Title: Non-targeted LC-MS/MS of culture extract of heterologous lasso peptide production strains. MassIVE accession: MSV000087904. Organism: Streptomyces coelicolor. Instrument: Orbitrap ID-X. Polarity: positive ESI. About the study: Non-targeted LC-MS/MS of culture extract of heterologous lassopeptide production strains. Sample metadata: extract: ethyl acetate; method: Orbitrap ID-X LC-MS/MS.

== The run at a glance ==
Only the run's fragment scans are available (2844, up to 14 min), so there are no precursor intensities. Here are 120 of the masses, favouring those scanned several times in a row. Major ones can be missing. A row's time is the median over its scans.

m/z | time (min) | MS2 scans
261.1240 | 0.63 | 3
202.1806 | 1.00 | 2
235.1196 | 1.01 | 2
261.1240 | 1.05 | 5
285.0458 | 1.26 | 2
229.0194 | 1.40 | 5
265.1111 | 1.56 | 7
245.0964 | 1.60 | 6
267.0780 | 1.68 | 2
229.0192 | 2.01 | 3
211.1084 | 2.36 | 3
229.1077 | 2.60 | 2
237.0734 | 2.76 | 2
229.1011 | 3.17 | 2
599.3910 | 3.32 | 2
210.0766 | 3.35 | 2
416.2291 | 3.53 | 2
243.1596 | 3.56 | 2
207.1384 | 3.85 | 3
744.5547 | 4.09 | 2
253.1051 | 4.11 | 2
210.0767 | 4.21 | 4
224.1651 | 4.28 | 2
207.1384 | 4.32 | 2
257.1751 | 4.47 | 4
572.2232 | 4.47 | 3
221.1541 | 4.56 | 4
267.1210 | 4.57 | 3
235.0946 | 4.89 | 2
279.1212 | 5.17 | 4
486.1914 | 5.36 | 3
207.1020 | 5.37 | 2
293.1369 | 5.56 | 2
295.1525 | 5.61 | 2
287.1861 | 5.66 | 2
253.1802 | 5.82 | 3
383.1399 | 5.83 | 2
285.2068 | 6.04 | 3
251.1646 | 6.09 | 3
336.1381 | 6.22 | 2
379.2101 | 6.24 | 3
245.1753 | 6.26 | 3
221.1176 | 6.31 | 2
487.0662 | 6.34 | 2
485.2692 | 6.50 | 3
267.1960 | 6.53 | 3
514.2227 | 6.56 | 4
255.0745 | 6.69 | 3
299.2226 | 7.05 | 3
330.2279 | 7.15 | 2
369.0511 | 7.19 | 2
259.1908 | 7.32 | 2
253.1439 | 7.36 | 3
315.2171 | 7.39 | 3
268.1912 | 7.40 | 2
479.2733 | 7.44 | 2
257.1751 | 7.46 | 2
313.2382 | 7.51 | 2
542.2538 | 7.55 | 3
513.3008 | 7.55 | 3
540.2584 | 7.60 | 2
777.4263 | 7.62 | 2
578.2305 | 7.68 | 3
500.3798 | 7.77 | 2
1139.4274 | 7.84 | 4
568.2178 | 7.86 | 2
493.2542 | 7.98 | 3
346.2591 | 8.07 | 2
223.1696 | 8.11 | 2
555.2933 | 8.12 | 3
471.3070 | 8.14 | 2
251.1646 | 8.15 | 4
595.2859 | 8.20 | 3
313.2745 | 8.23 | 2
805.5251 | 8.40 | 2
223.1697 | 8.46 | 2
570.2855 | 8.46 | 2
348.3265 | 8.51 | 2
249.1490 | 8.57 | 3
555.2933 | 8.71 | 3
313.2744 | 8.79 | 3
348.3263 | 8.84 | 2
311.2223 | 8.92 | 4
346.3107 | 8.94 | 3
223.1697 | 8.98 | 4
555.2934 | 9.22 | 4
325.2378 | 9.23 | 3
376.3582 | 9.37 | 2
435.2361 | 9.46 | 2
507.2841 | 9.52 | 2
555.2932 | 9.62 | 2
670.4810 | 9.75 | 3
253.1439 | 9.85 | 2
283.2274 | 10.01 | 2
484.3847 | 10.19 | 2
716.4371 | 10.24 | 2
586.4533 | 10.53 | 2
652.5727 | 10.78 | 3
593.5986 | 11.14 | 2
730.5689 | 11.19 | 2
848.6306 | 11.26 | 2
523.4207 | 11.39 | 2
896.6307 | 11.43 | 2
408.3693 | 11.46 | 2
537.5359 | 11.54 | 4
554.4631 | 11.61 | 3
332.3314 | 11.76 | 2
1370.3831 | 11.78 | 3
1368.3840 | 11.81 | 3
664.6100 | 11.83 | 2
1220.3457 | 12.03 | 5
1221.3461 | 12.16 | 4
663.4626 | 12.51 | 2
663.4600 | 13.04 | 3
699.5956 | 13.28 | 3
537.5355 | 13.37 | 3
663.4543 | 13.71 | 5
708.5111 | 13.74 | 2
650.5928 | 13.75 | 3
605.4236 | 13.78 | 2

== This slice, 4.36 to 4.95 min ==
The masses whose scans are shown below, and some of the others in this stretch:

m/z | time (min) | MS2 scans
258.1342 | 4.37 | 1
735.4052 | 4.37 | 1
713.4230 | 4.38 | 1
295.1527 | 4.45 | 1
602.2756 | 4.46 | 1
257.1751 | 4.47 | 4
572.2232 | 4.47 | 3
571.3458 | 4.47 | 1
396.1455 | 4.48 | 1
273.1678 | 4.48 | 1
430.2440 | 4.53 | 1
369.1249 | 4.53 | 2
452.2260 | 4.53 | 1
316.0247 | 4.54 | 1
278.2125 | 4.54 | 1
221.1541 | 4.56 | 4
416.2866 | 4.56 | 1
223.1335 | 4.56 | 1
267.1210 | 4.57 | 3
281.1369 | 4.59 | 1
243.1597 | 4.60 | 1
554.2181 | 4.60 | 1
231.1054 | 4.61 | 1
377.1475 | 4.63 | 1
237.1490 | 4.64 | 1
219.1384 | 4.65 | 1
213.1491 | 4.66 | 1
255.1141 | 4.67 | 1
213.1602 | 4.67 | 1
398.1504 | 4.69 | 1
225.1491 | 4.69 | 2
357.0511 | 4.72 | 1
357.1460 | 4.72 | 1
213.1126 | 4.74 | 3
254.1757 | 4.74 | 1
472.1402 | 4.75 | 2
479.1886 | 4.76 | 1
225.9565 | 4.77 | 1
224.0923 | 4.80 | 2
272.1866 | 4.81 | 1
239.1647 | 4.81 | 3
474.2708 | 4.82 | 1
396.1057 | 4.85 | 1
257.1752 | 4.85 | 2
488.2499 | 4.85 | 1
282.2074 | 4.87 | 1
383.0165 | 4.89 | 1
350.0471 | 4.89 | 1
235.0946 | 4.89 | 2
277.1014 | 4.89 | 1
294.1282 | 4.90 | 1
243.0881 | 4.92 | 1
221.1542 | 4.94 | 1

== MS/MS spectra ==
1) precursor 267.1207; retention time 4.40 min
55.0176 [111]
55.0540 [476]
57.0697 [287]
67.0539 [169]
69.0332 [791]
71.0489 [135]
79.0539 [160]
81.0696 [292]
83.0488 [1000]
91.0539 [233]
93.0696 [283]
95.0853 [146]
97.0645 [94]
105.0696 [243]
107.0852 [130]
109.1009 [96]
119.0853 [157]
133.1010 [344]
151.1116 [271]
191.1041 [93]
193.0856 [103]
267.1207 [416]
Assigned product ions: 83.0488 C5H7O+, 69.0332 C4H5O+, 55.0540 C4H7+. Ion C12H20NaO5+, likely [M+Na]+ of C12H20O5; structure open. Confidence 0.87.

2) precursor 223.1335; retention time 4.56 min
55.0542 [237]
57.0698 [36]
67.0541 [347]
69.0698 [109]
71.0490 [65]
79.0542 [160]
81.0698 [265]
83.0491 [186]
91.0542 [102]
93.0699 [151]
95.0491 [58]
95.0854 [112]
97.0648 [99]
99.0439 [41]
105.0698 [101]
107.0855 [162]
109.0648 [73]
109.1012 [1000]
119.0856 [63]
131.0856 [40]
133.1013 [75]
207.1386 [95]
Ion C13H19O3+, likely [M+H]+ of C13H18O3; structure open. Confidence 0.73.

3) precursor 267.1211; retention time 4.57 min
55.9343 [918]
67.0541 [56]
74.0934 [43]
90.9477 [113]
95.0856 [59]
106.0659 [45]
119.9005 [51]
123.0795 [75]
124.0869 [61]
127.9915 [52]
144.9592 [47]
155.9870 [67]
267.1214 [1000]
The ion is C12H20NaO5+. This scan alone may not settle the call. Much of the strong signal is not assigned to this ion.

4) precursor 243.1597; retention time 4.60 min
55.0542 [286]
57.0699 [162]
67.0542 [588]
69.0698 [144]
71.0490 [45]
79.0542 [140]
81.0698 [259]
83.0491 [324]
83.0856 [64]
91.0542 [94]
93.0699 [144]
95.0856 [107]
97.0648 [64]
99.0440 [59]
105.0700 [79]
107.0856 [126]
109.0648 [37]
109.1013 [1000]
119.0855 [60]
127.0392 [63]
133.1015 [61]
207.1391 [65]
Fragments: 109.1013 C8H13+, 83.0491 C5H7O+, 81.0698 C6H9+, 67.0542 C5H7+, 57.0699 C4H9+, 55.0542 C4H7+. Ion C13H23O4+, likely [M+H]+ of C13H22O4; structure open. Confidence 0.93.

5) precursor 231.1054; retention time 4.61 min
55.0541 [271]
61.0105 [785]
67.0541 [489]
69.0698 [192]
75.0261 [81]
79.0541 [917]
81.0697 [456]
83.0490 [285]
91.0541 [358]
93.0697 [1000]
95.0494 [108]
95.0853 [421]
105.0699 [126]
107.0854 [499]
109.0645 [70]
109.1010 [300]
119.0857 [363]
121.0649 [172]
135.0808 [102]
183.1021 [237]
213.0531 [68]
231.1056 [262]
Fragments: 107.0854 C8H11+, 93.0697 C7H9+, 81.0697 C6H9+, 79.0541 C6H7+, 67.0541 C5H7+, 61.0105 C2H5S+. The ion is C11H19O3S+. Confidence 0.94.

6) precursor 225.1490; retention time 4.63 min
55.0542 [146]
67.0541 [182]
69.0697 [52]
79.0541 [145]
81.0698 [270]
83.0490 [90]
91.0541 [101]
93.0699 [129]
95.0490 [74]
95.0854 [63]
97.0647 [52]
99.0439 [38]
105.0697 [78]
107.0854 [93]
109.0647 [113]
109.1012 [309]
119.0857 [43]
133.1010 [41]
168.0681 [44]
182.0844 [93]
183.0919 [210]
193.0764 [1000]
Assigned ions: 109.1012 C8H13+, 93.0699 C7H9+, 81.0698 C6H9+, 79.0541 C6H7+, 67.0541 C5H7+, 55.0542 C4H7+. The ion is C13H21O3+. Confidence 1.00.

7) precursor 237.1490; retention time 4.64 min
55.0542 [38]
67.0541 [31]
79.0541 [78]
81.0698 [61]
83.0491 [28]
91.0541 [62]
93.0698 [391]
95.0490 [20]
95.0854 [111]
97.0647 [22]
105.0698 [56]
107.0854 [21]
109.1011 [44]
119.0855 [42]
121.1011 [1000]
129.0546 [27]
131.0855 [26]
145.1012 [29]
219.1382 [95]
Peaks explained: 121.1011 C9H13+, 93.0698 C7H9+. The ion is C14H21O3+. Confidence 1.00.

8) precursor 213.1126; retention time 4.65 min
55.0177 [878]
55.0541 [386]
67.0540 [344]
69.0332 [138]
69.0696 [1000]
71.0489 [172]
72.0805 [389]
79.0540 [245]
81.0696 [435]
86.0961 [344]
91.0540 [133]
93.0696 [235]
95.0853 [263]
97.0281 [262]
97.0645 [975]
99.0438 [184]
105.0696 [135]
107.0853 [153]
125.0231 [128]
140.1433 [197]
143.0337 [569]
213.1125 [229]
Mass differences fit C5H8O4 to 81.0696, C6H10O4 to 67.0540. Fragments with one fitting formula: 143.0337 C6H7O4+, 97.0645 C6H9O+, 81.0696 C6H9+, 69.0696 C5H9+, 55.0177 C3H3O+.

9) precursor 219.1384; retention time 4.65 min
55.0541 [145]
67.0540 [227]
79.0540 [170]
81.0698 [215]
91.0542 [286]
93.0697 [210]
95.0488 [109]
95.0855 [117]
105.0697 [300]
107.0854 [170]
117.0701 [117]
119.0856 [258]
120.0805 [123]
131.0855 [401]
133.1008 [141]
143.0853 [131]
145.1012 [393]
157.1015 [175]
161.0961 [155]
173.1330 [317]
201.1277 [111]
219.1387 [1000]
Fragment formulas: 173.1330 C13H17+, 145.1012 C11H13+, 131.0855 C10H11+, 105.0697 C8H9+. Formula only (level 4): ion C14H19O2+; adduct uncertain.

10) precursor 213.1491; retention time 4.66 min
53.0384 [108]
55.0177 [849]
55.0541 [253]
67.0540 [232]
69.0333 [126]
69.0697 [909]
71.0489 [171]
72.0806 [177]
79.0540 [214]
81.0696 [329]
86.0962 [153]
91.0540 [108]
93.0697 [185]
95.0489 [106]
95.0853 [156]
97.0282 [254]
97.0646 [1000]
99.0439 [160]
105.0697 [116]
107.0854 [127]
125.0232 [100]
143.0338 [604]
Fragments with one fitting formula: 97.0646 C6H9O+, 97.0282 C5H5O2+, 81.0696 C6H9+, 69.0697 C5H9+, 55.0177 C3H3O+.

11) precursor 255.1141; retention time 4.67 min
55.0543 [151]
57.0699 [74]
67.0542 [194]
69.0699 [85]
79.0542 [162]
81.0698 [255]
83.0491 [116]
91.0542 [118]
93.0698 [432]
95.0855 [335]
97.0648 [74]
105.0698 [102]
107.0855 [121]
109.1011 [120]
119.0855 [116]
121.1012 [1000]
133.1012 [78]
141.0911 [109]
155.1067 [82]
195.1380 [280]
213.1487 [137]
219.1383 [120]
Ranked ion formulas (unconfirmed): C14H20ClO2+, score 0.18. Fragments with one fitting formula: 121.1012 C9H13+, 95.0855 C7H11+, 93.0698 C7H9+, 81.0698 C6H9+, 67.0542 C5H7+.

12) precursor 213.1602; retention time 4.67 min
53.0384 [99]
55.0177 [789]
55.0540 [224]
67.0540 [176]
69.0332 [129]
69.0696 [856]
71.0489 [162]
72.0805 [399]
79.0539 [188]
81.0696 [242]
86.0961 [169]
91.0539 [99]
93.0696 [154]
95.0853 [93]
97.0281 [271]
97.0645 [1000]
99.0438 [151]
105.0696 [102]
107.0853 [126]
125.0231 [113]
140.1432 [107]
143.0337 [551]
Assigned product ions: 97.0645 C6H9O+, 72.0805 C4H10N+, 69.0696 C5H9+, 55.0177 C3H3O+. Ion C11H21N2O2+, likely [M+H]+ of C11H20N2O2; structure open. Confidence 0.99. Class: Carboxylic acids and derivatives.

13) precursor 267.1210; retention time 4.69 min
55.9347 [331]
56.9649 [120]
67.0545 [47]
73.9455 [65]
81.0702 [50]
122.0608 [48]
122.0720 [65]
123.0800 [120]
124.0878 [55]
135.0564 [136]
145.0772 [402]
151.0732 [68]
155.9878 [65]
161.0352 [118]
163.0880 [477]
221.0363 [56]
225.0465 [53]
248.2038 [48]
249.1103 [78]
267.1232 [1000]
Mass differences fit H2O to 249.1103. Fragments with one fitting formula: 123.0800 C8H11O+, 81.0702 C6H9+, 67.0545 C5H7+.

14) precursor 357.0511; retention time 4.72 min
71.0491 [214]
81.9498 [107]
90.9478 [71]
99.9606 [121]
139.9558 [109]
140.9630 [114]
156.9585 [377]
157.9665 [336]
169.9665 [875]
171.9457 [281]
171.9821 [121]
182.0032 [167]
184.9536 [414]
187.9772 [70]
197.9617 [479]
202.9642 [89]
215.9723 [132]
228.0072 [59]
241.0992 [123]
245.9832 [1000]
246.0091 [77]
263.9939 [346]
Likely inorganic or metal-containing ion. Confidence 0.65.

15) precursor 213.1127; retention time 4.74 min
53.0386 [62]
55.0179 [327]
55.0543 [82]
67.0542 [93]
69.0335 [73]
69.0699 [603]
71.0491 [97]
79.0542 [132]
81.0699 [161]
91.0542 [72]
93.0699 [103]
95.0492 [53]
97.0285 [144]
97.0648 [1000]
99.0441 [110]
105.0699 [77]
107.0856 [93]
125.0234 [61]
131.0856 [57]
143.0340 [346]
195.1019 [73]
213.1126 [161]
Assigned product ions: 143.0340 C6H7O4+, 97.0648 C6H9O+, 97.0285 C5H5O2+, 81.0699 C6H9+, 69.0699 C5H9+, 55.0179 C3H3O+. The ion is C11H17O4+. Confidence 1.00.

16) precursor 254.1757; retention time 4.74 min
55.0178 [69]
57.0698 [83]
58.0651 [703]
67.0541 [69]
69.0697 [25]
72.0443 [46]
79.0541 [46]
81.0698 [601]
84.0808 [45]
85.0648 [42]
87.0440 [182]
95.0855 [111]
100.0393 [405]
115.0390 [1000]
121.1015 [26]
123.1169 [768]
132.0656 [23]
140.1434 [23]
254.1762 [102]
Fragments: 123.1169 C9H15+, 115.0390 C5H7O3+, 58.0651 C3H8N+. The ion is C14H24NO3+. Confidence 0.99.

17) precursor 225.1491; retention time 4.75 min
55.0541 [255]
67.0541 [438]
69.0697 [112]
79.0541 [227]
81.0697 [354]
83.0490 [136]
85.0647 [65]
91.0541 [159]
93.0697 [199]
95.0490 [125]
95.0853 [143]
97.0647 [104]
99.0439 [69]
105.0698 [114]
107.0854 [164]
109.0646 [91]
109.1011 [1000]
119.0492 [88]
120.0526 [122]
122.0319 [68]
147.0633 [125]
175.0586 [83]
Peaks explained: 109.1011 C8H13+, 67.0541 C5H7+. Level 3: related to the [M+H-H2O]+ ion of 3-hydroxy-4-decenoic acid, CCCCCC=CC(O)CC(=O)O, with +C3H4O (+56.0262 Da). Ion formula C13H21O3+. The formula is firmer than the structure.

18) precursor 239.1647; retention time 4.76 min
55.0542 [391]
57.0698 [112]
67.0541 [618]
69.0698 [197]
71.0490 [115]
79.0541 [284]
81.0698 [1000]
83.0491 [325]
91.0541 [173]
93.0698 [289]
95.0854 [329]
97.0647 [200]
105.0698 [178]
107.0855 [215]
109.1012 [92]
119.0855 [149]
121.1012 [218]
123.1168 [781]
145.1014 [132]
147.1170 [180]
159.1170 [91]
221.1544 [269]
Fragments: 123.1168 C9H15+, 95.0854 C7H11+, 83.0491 C5H7O+, 81.0698 C6H9+, 67.0541 C5H7+, 55.0542 C4H7+. The ion is C14H23O3+. Confidence 1.00.

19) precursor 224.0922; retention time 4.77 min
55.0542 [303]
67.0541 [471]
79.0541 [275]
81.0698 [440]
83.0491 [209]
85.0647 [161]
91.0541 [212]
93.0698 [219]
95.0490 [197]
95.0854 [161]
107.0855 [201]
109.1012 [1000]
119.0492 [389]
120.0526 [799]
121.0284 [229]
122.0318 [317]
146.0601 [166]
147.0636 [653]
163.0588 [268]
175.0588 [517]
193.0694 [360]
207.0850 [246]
Fragment formulas: 119.0492 C8H7O+, 109.1012 C8H13+, 81.0698 C6H9+, 79.0541 C6H7+, 67.0541 C5H7+, 55.0542 C4H7+. Best ion formula, uncertain: C11H14NO4+. Confidence 0.65.

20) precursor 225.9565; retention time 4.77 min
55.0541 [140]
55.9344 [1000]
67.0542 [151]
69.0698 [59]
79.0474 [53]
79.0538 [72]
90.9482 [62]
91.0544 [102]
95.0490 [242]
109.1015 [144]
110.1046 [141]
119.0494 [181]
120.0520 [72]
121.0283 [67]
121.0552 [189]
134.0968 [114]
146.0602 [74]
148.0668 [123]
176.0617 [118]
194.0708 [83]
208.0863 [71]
Unknown.

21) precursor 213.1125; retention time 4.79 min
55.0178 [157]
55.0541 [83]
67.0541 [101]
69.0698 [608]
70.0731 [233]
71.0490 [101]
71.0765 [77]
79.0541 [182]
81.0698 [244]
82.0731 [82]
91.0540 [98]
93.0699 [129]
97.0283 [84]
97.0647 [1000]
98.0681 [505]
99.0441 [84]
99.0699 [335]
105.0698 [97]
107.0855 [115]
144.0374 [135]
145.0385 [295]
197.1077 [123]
Fragments: 97.0647 C6H9O+, 69.0698 C5H9+. Ion C11H17O4+, likely [M+H]+ of C11H16O4; structure open. Confidence 0.95.

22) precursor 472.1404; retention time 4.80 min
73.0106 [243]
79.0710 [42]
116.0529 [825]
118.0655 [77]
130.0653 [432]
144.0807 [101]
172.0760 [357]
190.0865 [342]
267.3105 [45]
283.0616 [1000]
Fragments with one fitting formula: 144.0807 C10H10N+, 130.0653 C9H8N+, 118.0655 C8H8N+. Often a marker: 130.0653 (indole methylene); isomers are possible.

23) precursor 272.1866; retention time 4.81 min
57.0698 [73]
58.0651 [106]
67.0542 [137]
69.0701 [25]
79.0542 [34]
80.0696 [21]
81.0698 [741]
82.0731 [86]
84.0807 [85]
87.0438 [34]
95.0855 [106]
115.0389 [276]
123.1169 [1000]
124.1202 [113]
Fragment formulas: 123.1169 C9H15+, 115.0389 C5H7O3+, 95.0855 C7H11+, 81.0698 C6H9+, 67.0542 C5H7+, 58.0651 C3H8N+. Ion C14H26NO4+, likely [M+H]+ of C14H25NO4; structure open. Confidence 0.94.
Ranked candidates for C14H25NO4 [M+H]+: COC(=O)CCC(=O)OC1CC(C)(C)NC(C)(C)C1: 0.38 | CC1(C)CC(OC(=O)CCCC(=O)O)CC(C)(C)N1: 0.37 | not listed: 0.25

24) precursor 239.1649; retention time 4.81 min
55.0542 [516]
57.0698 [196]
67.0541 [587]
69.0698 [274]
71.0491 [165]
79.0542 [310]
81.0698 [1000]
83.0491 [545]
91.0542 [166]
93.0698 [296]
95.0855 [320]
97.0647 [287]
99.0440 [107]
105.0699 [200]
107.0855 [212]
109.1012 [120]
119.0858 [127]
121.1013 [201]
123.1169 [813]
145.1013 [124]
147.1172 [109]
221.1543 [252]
Assigned ions: 123.1169 C9H15+, 81.0698 C6H9+. The ion is C14H23O3+. Confidence 1.00.

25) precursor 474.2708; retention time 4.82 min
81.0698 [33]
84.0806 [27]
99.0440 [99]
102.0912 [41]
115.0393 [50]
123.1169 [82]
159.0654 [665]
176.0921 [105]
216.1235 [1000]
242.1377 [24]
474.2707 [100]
Ranked ion formulas (unconfirmed): C23H40NO9+, score 0.85. Top candidate: [M+NH4]+ of C23H36O9. Assuming C23H40NO9+: fragment formulas: 216.1235 C10H18NO4+, 176.0921 C7H14NO4+, 159.0654 C7H11O4+.

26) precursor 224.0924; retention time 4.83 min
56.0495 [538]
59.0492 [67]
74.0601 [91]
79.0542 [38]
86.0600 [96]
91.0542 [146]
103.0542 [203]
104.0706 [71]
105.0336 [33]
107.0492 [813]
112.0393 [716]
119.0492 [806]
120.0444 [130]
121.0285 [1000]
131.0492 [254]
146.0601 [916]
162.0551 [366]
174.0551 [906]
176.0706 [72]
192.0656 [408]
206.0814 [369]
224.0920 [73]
Fragments: 146.0601 C9H8NO+, 121.0285 C7H5O2+. Ion C11H14NO4+, likely [M+H]+ of C11H13NO4; structure open. Confidence 0.97.

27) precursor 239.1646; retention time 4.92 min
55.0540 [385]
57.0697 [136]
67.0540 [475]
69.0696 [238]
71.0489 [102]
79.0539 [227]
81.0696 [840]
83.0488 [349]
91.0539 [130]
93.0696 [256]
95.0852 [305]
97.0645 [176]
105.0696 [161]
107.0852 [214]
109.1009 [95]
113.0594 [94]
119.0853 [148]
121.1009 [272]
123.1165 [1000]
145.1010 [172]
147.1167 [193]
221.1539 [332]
Fragments: 123.1165 C9H15+, 81.0696 C6H9+, 67.0540 C5H7+. The ion is C14H23O3+. Confidence 1.00.

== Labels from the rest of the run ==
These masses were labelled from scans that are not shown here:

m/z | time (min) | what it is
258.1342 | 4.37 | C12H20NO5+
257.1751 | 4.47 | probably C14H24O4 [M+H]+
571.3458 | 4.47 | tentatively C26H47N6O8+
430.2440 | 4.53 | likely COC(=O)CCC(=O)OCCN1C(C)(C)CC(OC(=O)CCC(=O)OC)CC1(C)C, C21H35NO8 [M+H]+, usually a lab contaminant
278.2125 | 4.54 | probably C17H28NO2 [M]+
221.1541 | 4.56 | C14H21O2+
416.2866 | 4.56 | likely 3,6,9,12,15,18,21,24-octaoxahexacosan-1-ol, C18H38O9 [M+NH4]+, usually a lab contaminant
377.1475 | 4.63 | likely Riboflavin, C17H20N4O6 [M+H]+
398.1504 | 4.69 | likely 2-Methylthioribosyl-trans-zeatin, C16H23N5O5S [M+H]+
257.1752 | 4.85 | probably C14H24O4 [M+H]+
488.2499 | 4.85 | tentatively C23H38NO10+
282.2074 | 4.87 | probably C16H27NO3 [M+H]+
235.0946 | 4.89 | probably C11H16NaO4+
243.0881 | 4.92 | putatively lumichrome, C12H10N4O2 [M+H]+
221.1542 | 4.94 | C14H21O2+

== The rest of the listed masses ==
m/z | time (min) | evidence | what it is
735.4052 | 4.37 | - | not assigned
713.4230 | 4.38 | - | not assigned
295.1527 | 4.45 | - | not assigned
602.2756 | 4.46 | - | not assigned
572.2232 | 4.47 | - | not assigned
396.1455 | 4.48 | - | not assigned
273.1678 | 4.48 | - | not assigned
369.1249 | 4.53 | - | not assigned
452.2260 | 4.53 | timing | probably [M+Na]+ of the molecule that gives 430.2440 (C21H35NO8), usually a lab contaminant
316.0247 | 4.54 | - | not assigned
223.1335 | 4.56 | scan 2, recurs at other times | probably C13H18O3 [M+H]+ (perhaps background, or a peak's tail)
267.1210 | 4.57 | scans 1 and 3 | probably C12H20O5 [M+Na]+
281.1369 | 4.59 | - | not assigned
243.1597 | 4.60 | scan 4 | probably C13H22O4 [M+H]+
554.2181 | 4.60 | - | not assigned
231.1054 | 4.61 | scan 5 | C11H19O3S+
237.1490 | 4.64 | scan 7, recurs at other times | C14H21O3+ (perhaps background, or a peak's tail)
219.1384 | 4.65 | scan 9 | C14H19O2+
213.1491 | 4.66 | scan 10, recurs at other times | not assigned (perhaps background, or a peak's tail)
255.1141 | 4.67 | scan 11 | not assigned
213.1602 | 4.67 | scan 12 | probably C11H20N2O2 [M+H]+
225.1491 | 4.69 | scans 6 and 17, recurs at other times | C13H21O3+ (perhaps background, or a peak's tail)
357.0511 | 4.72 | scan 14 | probably an inorganic or metal-containing ion
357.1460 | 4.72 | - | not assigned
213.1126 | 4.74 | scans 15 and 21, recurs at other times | probably C11H16O4 [M+H]+ (perhaps background, or a peak's tail)
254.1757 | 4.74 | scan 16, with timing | probably [M+H-H2O]+ of the molecule that gives 272.1866 (C14H25NO4)
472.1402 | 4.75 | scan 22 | not assigned
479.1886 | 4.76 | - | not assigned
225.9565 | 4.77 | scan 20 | not assigned
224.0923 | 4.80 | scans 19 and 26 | probably C11H13NO4 [M+H]+
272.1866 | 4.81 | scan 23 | probably C14H25NO4 [M+H]+
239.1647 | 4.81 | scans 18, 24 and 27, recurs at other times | C14H23O3+ (perhaps background, or a peak's tail)
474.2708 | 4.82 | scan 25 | not assigned
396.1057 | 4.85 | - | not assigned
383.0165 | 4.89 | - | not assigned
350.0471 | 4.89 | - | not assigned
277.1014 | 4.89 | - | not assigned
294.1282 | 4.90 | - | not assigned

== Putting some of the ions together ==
- At 4.53 min, 2 masses probably come from one molecule, likely COC(=O)CCC(=O)OCCN1C(C)(C)CC(OC(=O)CCC(=O)OC)CC1(C)C (C21H35NO8), usually a lab contaminant: 430.2440 [M+H]+ and 452.2260 [M+Na]+.
- At 4.81 min, 2 masses probably come from one molecule, C14H25NO4: 272.1866 [M+H]+ and 254.1757 [M+H-H2O]+.